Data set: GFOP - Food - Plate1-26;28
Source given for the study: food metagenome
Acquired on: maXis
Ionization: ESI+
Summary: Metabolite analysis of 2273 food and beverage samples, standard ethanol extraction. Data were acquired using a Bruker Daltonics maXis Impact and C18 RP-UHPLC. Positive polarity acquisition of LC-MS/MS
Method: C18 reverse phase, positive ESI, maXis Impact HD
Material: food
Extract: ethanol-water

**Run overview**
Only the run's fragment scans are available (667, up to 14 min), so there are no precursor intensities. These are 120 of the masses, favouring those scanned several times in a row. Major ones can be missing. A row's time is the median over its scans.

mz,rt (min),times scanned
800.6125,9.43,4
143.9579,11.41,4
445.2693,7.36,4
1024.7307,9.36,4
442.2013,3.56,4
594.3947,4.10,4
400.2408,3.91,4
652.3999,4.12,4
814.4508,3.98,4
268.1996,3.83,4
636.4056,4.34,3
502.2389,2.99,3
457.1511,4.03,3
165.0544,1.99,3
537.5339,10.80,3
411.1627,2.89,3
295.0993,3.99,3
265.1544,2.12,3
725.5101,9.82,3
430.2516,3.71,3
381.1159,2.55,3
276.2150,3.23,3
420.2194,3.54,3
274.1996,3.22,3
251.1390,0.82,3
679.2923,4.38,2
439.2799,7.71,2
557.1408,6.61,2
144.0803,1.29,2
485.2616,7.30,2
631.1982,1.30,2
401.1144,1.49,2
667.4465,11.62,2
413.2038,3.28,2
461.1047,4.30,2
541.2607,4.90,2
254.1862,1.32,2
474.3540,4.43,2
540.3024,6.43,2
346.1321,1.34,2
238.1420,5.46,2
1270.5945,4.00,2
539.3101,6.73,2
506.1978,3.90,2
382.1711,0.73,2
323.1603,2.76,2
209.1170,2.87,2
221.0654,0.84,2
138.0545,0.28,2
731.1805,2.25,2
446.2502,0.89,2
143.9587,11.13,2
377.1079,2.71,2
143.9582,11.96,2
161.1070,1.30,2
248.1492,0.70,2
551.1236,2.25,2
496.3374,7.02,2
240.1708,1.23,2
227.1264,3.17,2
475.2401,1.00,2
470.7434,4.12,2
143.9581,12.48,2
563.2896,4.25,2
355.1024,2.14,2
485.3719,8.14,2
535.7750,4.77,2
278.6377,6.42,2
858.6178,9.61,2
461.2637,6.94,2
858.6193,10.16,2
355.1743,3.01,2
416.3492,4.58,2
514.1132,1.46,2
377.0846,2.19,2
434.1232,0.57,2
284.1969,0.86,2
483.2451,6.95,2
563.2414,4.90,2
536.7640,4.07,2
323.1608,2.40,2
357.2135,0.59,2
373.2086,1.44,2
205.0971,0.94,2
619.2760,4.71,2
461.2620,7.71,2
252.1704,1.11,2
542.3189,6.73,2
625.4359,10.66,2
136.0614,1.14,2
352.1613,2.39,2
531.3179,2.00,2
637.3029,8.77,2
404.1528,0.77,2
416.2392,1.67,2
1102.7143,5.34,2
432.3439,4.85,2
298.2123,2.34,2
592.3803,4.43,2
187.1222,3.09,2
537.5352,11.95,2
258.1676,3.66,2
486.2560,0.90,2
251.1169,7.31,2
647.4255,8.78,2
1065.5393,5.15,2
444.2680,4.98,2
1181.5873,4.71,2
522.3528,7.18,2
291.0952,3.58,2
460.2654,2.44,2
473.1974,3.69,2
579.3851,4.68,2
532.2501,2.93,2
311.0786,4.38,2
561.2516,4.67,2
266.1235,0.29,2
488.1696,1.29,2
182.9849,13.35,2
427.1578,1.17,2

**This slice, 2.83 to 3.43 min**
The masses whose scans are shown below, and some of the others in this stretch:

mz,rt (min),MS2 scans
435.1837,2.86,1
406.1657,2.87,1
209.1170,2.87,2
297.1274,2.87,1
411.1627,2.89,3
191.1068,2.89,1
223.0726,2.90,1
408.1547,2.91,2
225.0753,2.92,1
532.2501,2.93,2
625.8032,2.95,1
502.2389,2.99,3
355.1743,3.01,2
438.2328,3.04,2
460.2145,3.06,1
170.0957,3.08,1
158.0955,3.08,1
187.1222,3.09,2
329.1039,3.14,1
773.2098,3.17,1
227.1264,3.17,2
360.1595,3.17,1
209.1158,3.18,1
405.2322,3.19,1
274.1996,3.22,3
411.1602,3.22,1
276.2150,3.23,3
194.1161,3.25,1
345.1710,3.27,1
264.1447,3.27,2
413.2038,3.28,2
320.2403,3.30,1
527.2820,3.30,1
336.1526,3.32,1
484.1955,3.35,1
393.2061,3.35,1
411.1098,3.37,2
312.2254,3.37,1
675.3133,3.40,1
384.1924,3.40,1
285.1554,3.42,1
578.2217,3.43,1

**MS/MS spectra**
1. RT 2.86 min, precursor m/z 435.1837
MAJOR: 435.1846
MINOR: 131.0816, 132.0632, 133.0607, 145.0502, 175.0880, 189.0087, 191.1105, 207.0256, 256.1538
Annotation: Best ion formula, uncertain: C17H32NaO11+. Another ion of the same compound would help confirm this.

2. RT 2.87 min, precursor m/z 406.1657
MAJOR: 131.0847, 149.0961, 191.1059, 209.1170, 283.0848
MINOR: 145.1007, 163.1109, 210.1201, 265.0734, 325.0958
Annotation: No confident match or formula.

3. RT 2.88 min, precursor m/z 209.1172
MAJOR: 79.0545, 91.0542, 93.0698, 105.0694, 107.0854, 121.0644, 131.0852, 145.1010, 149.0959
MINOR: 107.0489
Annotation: Composition C12H17O3+; not identified further. Estimated probability 1.00.
Peak formulas, by exact mass:
  79.0545: C6H7+
  91.0542: C7H7+
  93.0698: C7H9+
  105.0694: C8H9+
  107.0489: C7H7O+
  107.0854: C8H11+
  121.0644: C8H9O+
  131.0852: C10H11+
  145.1010: C11H13+
  149.0959: C10H13O+

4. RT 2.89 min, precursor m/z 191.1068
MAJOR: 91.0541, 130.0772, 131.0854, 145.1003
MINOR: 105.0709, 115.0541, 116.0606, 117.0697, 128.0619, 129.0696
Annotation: Composition C12H15O2+; not identified further. Another ion of the same compound would help confirm this. Estimated probability 0.96.
Peak formulas, by exact mass:
  91.0541: C7H7+
  105.0709: C8H9+
  115.0541: C9H7+
  117.0697: C9H9+
  129.0696: C10H9+
  131.0854: C10H11+
  145.1003: C11H13+

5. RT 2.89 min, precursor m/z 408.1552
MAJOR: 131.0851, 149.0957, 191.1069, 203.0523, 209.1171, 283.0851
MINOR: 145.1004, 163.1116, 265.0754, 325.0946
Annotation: Ranked ion formulas (unconfirmed): C22H22N3O5+, score 0.19.

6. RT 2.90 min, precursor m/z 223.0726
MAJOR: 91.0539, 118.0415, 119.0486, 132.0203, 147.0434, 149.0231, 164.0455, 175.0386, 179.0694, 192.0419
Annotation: Ranked ion formulas (unconfirmed): C10H11N2O4+, score 0.18.

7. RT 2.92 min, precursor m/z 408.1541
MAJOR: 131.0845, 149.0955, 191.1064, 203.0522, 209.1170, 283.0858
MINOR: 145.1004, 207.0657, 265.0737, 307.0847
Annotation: Ranked ion formulas (unconfirmed): C22H22N3O5+, score 0.21.

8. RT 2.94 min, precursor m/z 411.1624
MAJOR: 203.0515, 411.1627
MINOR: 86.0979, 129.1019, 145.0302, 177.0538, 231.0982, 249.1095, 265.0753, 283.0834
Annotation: Precursor loses C6H10O5 to 249.1095, C6H12O6 to 231.0982. Fragments with one fitting formula: 86.0979 C5H12N+.

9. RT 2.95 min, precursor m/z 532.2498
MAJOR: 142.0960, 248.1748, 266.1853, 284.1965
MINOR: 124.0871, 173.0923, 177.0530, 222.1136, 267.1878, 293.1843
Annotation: Best ion formula, uncertain: C23H38N3O11+. Estimated probability 0.60.
Peak formulas, by exact mass:
  124.0871: C6H10N3+
  142.0960: C6H12N3O+
  173.0923: C7H13N2O3+
  177.0530: C10H9O3+
  248.1748: C14H22N3O+
  266.1853: C14H24N3O2+
  293.1843: C16H25N2O3+

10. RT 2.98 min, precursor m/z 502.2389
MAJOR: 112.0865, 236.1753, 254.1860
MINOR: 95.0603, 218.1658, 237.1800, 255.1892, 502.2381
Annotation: Best ion formula, uncertain: C22H36N3O10+. Estimated probability 0.50.
Peak formulas, by exact mass:
  95.0603: C5H7N2+
  112.0865: C5H10N3+
  236.1753: C13H22N3O+
  254.1860: C13H24N3O2+
  502.2381: C22H36N3O10+ (precursor)

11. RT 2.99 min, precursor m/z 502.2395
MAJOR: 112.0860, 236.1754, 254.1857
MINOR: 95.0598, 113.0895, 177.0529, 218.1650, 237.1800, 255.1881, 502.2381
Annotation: Best ion formula, uncertain: C22H36N3O10+. Estimated probability 0.50.
Peak formulas, by exact mass:
  95.0598: C5H7N2+
  112.0860: C5H10N3+
  218.1650: C13H20N3+
  236.1754: C13H22N3O+
  254.1857: C13H24N3O2+
  502.2381: C22H36N3O10+ (precursor)

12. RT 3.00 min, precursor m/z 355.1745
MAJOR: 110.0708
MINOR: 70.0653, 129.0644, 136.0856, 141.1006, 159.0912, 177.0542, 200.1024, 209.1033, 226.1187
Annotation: Fragments with one fitting formula: 70.0653 C4H8N+. Often a marker: 70.0653 (proline immonium); isomers are possible. Ranked ion formulas (unconfirmed): C19H23N4O3+, score 0.48.

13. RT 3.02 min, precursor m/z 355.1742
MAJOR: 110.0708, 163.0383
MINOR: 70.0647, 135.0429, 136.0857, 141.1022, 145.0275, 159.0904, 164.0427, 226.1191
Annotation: Fragments with one fitting formula: 70.0647 C4H8N+. Ranked ion formulas (unconfirmed): C19H23N4O3+, score 0.09.

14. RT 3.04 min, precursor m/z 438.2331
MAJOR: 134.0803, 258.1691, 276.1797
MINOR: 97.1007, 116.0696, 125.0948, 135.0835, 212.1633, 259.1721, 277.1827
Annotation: Best ion formula, uncertain: C19H36NO10+. Estimated probability 0.82. Likely class: Fatty Acyls.
Peak formulas, by exact mass:
  97.1007: C7H13+
  116.0696: C5H10NO2+
  125.0948: C8H13O+
  134.0803: C5H12NO3+
  212.1633: C12H22NO2+
  258.1691: C13H24NO4+
  276.1797: C13H26NO5+

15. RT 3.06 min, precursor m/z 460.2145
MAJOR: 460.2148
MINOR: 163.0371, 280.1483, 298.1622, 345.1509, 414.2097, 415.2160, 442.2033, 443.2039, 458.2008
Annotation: Precursor loses H2O to 442.2033, CH2O2 to 414.2097, C6H10O5 to 298.1622. Ranked ion formulas (unconfirmed): C25H34NO5S+, score 0.59. Under C25H34NO5S+: fragments: 442.2033 C25H32NO4S+, 414.2097 C24H32NO3S+, 163.0371 C9H7O3+.

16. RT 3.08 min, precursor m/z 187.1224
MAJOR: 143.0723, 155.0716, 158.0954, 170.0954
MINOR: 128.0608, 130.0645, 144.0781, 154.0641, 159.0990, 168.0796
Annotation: Composition C12H15N2+; not identified further. Estimated probability 1.00.
Peak formulas, by exact mass:
  130.0645: C9H8N+
  158.0954: C11H12N+
  170.0954: C12H12N+

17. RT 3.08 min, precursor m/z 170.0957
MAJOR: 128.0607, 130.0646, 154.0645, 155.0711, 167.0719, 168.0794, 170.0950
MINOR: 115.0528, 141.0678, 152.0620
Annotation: Composition C12H12N+; not identified further. Estimated probability 1.00.
Peak formulas, by exact mass:
  115.0528: C9H7+
  130.0646: C9H8N+
  141.0678: C11H9+
  154.0645: C11H8N+
  170.0950: C12H12N+ (precursor)

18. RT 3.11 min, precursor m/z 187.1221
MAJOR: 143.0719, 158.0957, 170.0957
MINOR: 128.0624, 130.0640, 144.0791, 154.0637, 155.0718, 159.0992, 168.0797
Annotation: Tentatively Tetrahydroharman, CC1NCCc2c1[nH]c1ccccc21 (C12H14N2, [M+H]+). Estimated probability 0.63.
Peak formulas, by exact mass:
  130.0640: C9H8N+
  144.0791: C10H10N+
  158.0957: C11H12N+
  170.0957: C12H12N+
Ranked candidates for C12H14N2 [M+H]+:
  Tetrahydroharman, CC1NCCc2c1[nH]c1ccccc21 63%
  1-methyl-2,3,4,5-tetrahydro-1H-pyrido[4,3-b]indole, CC1NCCc2[nH]c3ccccc3c21 6%
  something else 31%

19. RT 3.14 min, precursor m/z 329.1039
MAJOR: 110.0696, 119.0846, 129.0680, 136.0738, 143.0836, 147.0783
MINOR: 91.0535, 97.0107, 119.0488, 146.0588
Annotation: No confident match or formula.

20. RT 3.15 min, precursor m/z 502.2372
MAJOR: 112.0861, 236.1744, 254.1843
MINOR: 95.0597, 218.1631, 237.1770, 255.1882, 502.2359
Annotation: Best ion formula, uncertain: C22H36N3O10+. Estimated probability 0.50.
Peak formulas, by exact mass:
  95.0597: C5H7N2+
  112.0861: C5H10N3+
  218.1631: C13H20N3+
  236.1744: C13H22N3O+
  254.1843: C13H24N3O2+
  502.2359: C22H36N3O10+ (precursor)

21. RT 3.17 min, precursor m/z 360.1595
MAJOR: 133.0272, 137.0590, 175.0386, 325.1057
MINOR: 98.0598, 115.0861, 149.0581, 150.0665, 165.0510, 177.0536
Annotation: Fragments with one fitting formula: 115.0861 C5H11N2O+.

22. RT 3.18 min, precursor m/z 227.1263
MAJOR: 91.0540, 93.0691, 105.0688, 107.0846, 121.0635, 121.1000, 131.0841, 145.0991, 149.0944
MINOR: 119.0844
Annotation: C12H18O4, seen as [M+H]+. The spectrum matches 12-hydroxyjasmonic acid, O=C(O)CC1CCC(=O)C1CC=CCCO (MSI level 2).
Peak formulas, by exact mass:
  91.0540: C7H7+
  93.0691: C7H9+
  105.0688: C8H9+
  107.0846: C8H11+
  119.0844: C9H11+
  121.0635: C8H9O+
  121.1000: C9H13+
  131.0841: C10H11+
  145.0991: C11H13+
  149.0944: C10H13O+

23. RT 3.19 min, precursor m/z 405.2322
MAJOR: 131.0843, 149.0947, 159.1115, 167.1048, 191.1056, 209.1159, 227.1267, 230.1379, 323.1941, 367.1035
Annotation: C17H33N4O7+; most likely C17H32N4O7 as [M+H]+. No structure assigned. Estimated probability 0.90. Likely class: Polypeptides. A better scan would help confirm this.
Peak formulas, by exact mass:
  131.0843: C10H11+
  149.0947: C10H13O+
  159.1115: C7H15N2O2+
  167.1048: C10H15O2+
  191.1056: C12H15O2+
  209.1159: C12H17O3+
  227.1267: C12H19O4+
  230.1379: C11H20NO4+
Ranked candidates for C17H32N4O7 [M+H]+:
  CC(C)CC(NC(=O)C(CO)NC(=O)C(NC(=O)C(N)CO)C(C)C)C(=O)O (in silico) 13%
  CCC(C)C(NC(=O)C(CO)NC(=O)C(NC(=O)C(N)CO)C(C)C)C(=O)O (in silico) 4%
  something else 83%

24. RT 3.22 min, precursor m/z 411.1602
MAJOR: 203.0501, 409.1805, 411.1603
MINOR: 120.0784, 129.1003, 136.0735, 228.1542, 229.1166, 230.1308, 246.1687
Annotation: Best ion formula, uncertain: C18H28NaO9+. A better scan would help confirm this.

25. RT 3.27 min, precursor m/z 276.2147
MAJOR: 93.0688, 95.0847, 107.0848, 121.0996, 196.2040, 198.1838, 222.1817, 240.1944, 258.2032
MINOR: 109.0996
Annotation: C14H30NO4+; most likely C14H29NO4 as [M+H]+. No structure assigned. Estimated probability 0.94.
Peak formulas, by exact mass:
  93.0688: C7H9+
  95.0847: C7H11+
  107.0848: C8H11+
  109.0996: C8H13+
  121.0996: C9H13+
  196.2040: C13H26N+
  198.1838: C12H24NO+
  222.1817: C14H24NO+
  240.1944: C14H26NO2+
  258.2032: C14H28NO3+

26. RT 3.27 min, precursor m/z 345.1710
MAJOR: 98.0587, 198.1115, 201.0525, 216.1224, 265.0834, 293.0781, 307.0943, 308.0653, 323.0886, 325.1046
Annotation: Unknown.

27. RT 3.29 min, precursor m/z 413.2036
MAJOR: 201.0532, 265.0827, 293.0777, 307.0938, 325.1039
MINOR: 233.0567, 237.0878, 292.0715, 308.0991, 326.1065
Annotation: C23H29N2O5+; most likely C23H28N2O5 as [M+H]+. No structure assigned. Estimated probability 0.90.
Peak formulas, by exact mass:
  201.0532: C12H9O3+
  233.0567: C11H9N2O4+
  325.1039: C19H17O5+

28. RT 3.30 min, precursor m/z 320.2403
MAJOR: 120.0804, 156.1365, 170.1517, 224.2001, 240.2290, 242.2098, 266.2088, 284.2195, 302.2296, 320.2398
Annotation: Precursor loses H2O to 302.2296, 2 H2O to 284.2195, 3 H2O to 266.2088. Ranked ion formulas (unconfirmed): C16H34NO5+, score 0.89. Top candidate: [M+H]+ of C16H33NO5. Under C16H34NO5+: peaks explained: 302.2296 C16H32NO4+, 284.2195 C16H30NO3+, 266.2088 C16H28NO2+, 242.2098 C14H28NO2+, 240.2290 C15H30NO+, 224.2001 C14H26NO+, 170.1517 C10H20NO+, 156.1365 C9H18NO+, 120.0804 C8H10N+.

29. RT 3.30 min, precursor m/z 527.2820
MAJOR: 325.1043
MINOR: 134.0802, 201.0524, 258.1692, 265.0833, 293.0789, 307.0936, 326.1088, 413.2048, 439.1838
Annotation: Best ion formula, uncertain: C28H39N4O6+. Estimated probability 0.57.
Peak formulas, by exact mass:
  134.0802: C5H12NO3+
  258.1692: C13H24NO4+
  325.1043: C19H17O5+
  413.2048: C23H29N2O5+
  439.1838: C24H27N2O6+
Ranked candidates for C28H38N4O6 [M+H]+:
  COc1cc(C2Oc3c(OC)cc(C=CC(=O)NCCCCN)cc3C2C(=O)NCCCCN)ccc1O (in silico) 19%
  something else 81%

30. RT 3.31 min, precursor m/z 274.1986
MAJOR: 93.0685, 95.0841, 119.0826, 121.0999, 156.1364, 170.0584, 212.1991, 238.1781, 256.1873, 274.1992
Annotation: C14H28NO4+; most likely C14H27NO4 as [M+H]+. No structure assigned. A better scan would help confirm this. Estimated probability 0.72.
Peak formulas, by exact mass:
  93.0685: C7H9+
  95.0841: C7H11+
  121.0999: C9H13+
  156.1364: C9H18NO+
  212.1991: C13H26NO+
  238.1781: C14H24NO2+
  256.1873: C14H26NO3+
  274.1992: C14H28NO4+ (precursor)
Ranked candidates for C14H27NO4 [M+H]+:
  CC1NC(CCCCCC(O)CC(=O)O)CCC1O (in silico) 12%
  something else 88%

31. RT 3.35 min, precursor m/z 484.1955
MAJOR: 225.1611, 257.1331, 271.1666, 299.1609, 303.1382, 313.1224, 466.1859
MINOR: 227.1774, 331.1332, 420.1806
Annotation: C23H34NO8S+; most likely C23H33NO8S as [M+H]+. No structure assigned. Estimated probability 0.92.
Peak formulas, by exact mass:
  225.1611: C17H21+
  227.1774: C17H23+
  271.1666: C18H23O2+
  299.1609: C19H23O3+
  420.1806: C22H30NO5S+
  466.1859: C23H32NO7S+

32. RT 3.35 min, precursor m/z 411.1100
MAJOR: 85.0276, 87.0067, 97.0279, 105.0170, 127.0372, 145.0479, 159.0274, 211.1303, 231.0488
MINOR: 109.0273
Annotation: Best ion formula, uncertain: C15H23O13+. Estimated probability 0.80.
Peak formulas, by exact mass:
  85.0276: C4H5O2+
  87.0067: C3H3O3+
  97.0279: C5H5O2+
  105.0170: C3H5O4+
  109.0273: C6H5O2+
  127.0372: C6H7O3+
  145.0479: C6H9O4+
  159.0274: C6H7O5+
  211.1303: C12H19O3+
  231.0488: C9H11O7+
Ranked candidates for C15H24O14 [M+H-H2O]+:
  O=C(O)CC(=O)OCC1OC(OC2C(CO)OC(O)C(O)C2O)C(O)C(O)C1O (in silico) 11%
  O=C(O)CC(=O)OCC1OC(OCC2OC(O)C(O)C(O)C2O)C(O)C(O)C1O (in silico) 6%
  something else 83%

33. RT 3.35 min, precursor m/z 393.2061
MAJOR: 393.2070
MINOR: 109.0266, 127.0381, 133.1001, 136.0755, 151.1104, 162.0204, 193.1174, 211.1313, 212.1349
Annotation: No annotation.

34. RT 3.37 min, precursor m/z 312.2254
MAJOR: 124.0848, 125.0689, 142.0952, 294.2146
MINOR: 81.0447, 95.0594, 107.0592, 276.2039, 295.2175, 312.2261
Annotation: C16H30N3O3+; most likely C16H29N3O3 as [M+H]+. No structure assigned. Estimated probability 0.81.
Peak formulas, by exact mass:
  81.0447: C4H5N2+
  95.0594: C5H7N2+
  107.0592: C6H7N2+
  124.0848: C6H10N3+
  125.0689: C6H9N2O+
  142.0952: C6H12N3O+
  276.2039: C16H26N3O+
  294.2146: C16H28N3O2+
  312.2261: C16H30N3O3+ (precursor)
Ranked candidates for C16H29N3O3 [M+H]+:
  O=C(CCCCCCCCCO)NC(CO)Cc1cnc[nH]1 (in silico) 13%
  something else 87%

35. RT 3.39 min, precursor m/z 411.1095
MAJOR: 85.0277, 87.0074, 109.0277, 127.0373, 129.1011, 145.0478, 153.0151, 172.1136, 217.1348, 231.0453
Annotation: Precursor loses C6H12O6 to 231.0453, C12H20O10 to 87.0074. Fragments with one fitting formula: 87.0074 C3H3O3+.

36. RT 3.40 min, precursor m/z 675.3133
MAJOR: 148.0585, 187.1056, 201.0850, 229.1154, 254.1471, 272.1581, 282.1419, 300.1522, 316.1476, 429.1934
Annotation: C28H47N6O13+; most likely C28H46N6O13 as [M+H]+. No structure assigned. Estimated probability 0.97.
Peak formulas, by exact mass:
  201.0850: C8H13N2O4+
Ranked candidates for C28H46N6O13 [M+H]+:
  CC(=O)NC(C)C(=O)NC(CO)C(=O)NC(C(=O)NC(CCC(=O)O)C(=O)NC(C(=O)NC(CCC(=O)O)C(=O)O)C(C)C)C(C)C (in silico) 15%
  something else 85%

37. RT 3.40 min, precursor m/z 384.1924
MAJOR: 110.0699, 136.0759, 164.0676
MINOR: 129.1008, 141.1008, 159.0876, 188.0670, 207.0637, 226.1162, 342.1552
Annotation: Ranked ion formulas (unconfirmed): C21H26N3O4+, score 0.26.

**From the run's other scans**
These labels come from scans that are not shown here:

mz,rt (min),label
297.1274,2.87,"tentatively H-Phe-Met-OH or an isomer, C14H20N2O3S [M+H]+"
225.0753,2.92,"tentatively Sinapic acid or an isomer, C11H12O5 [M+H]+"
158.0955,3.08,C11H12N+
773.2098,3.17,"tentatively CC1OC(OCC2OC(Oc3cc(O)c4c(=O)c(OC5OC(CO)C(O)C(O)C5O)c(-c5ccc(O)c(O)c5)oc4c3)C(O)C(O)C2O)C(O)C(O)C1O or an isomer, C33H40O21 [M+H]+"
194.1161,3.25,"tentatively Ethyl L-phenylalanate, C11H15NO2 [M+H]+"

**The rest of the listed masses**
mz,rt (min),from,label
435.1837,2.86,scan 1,tentatively C17H32NaO11+
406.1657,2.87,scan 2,unlabelled
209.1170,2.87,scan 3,C12H17O3+
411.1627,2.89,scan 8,unlabelled
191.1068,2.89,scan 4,probably C12H15O2+
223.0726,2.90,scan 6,unlabelled
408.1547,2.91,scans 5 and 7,unlabelled
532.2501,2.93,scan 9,tentatively C23H38N3O11+
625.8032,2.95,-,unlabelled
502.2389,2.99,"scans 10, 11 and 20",tentatively C22H36N3O10+
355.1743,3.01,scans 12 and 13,unlabelled
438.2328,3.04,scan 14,tentatively C19H36NO10+
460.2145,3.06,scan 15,unlabelled
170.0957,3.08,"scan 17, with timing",probably [M+H-NH3]+ of the molecule that gives 187.1222 (tentatively Tetrahydroharman)
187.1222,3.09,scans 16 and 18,"tentatively Tetrahydroharman, C12H14N2 [M+H]+"
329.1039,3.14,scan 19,unlabelled
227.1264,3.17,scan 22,"putatively 12-hydroxyjasmonic acid, C12H18O4 [M+H]+"
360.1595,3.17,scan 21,unlabelled
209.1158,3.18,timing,probably [M+H-H2O]+ of the molecule that gives 227.1264 (putatively 12-hydroxyjasmonic acid)
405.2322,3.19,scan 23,probably C17H32N4O7 [M+H]+
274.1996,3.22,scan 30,probably C14H27NO4 [M+H]+
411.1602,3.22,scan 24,tentatively C18H28NaO9+
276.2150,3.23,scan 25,probably C14H29NO4 [M+H]+
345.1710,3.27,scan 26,unlabelled
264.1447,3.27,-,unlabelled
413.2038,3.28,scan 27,probably C23H28N2O5 [M+H]+
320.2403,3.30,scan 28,unlabelled
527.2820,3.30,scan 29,tentatively C28H39N4O6+
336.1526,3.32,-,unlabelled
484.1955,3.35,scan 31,probably C23H33NO8S [M+H]+
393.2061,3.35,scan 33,unlabelled
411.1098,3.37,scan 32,tentatively C15H23O13+
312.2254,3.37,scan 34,probably C16H29N3O3 [M+H]+
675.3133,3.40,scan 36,probably C28H46N6O13 [M+H]+
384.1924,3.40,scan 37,unlabelled
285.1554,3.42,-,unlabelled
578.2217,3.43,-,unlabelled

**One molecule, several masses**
- At 3.09 min, 2 masses probably come from one molecule, tentatively Tetrahydroharman (C12H14N2): 187.1222 [M+H]+ and 170.0957 [M+H-NH3]+.
- At 3.17 min, 2 masses probably come from one molecule, putatively 12-hydroxyjasmonic acid (C12H18O4): 227.1264 [M+H]+ and 209.1158 [M+H-H2O]+.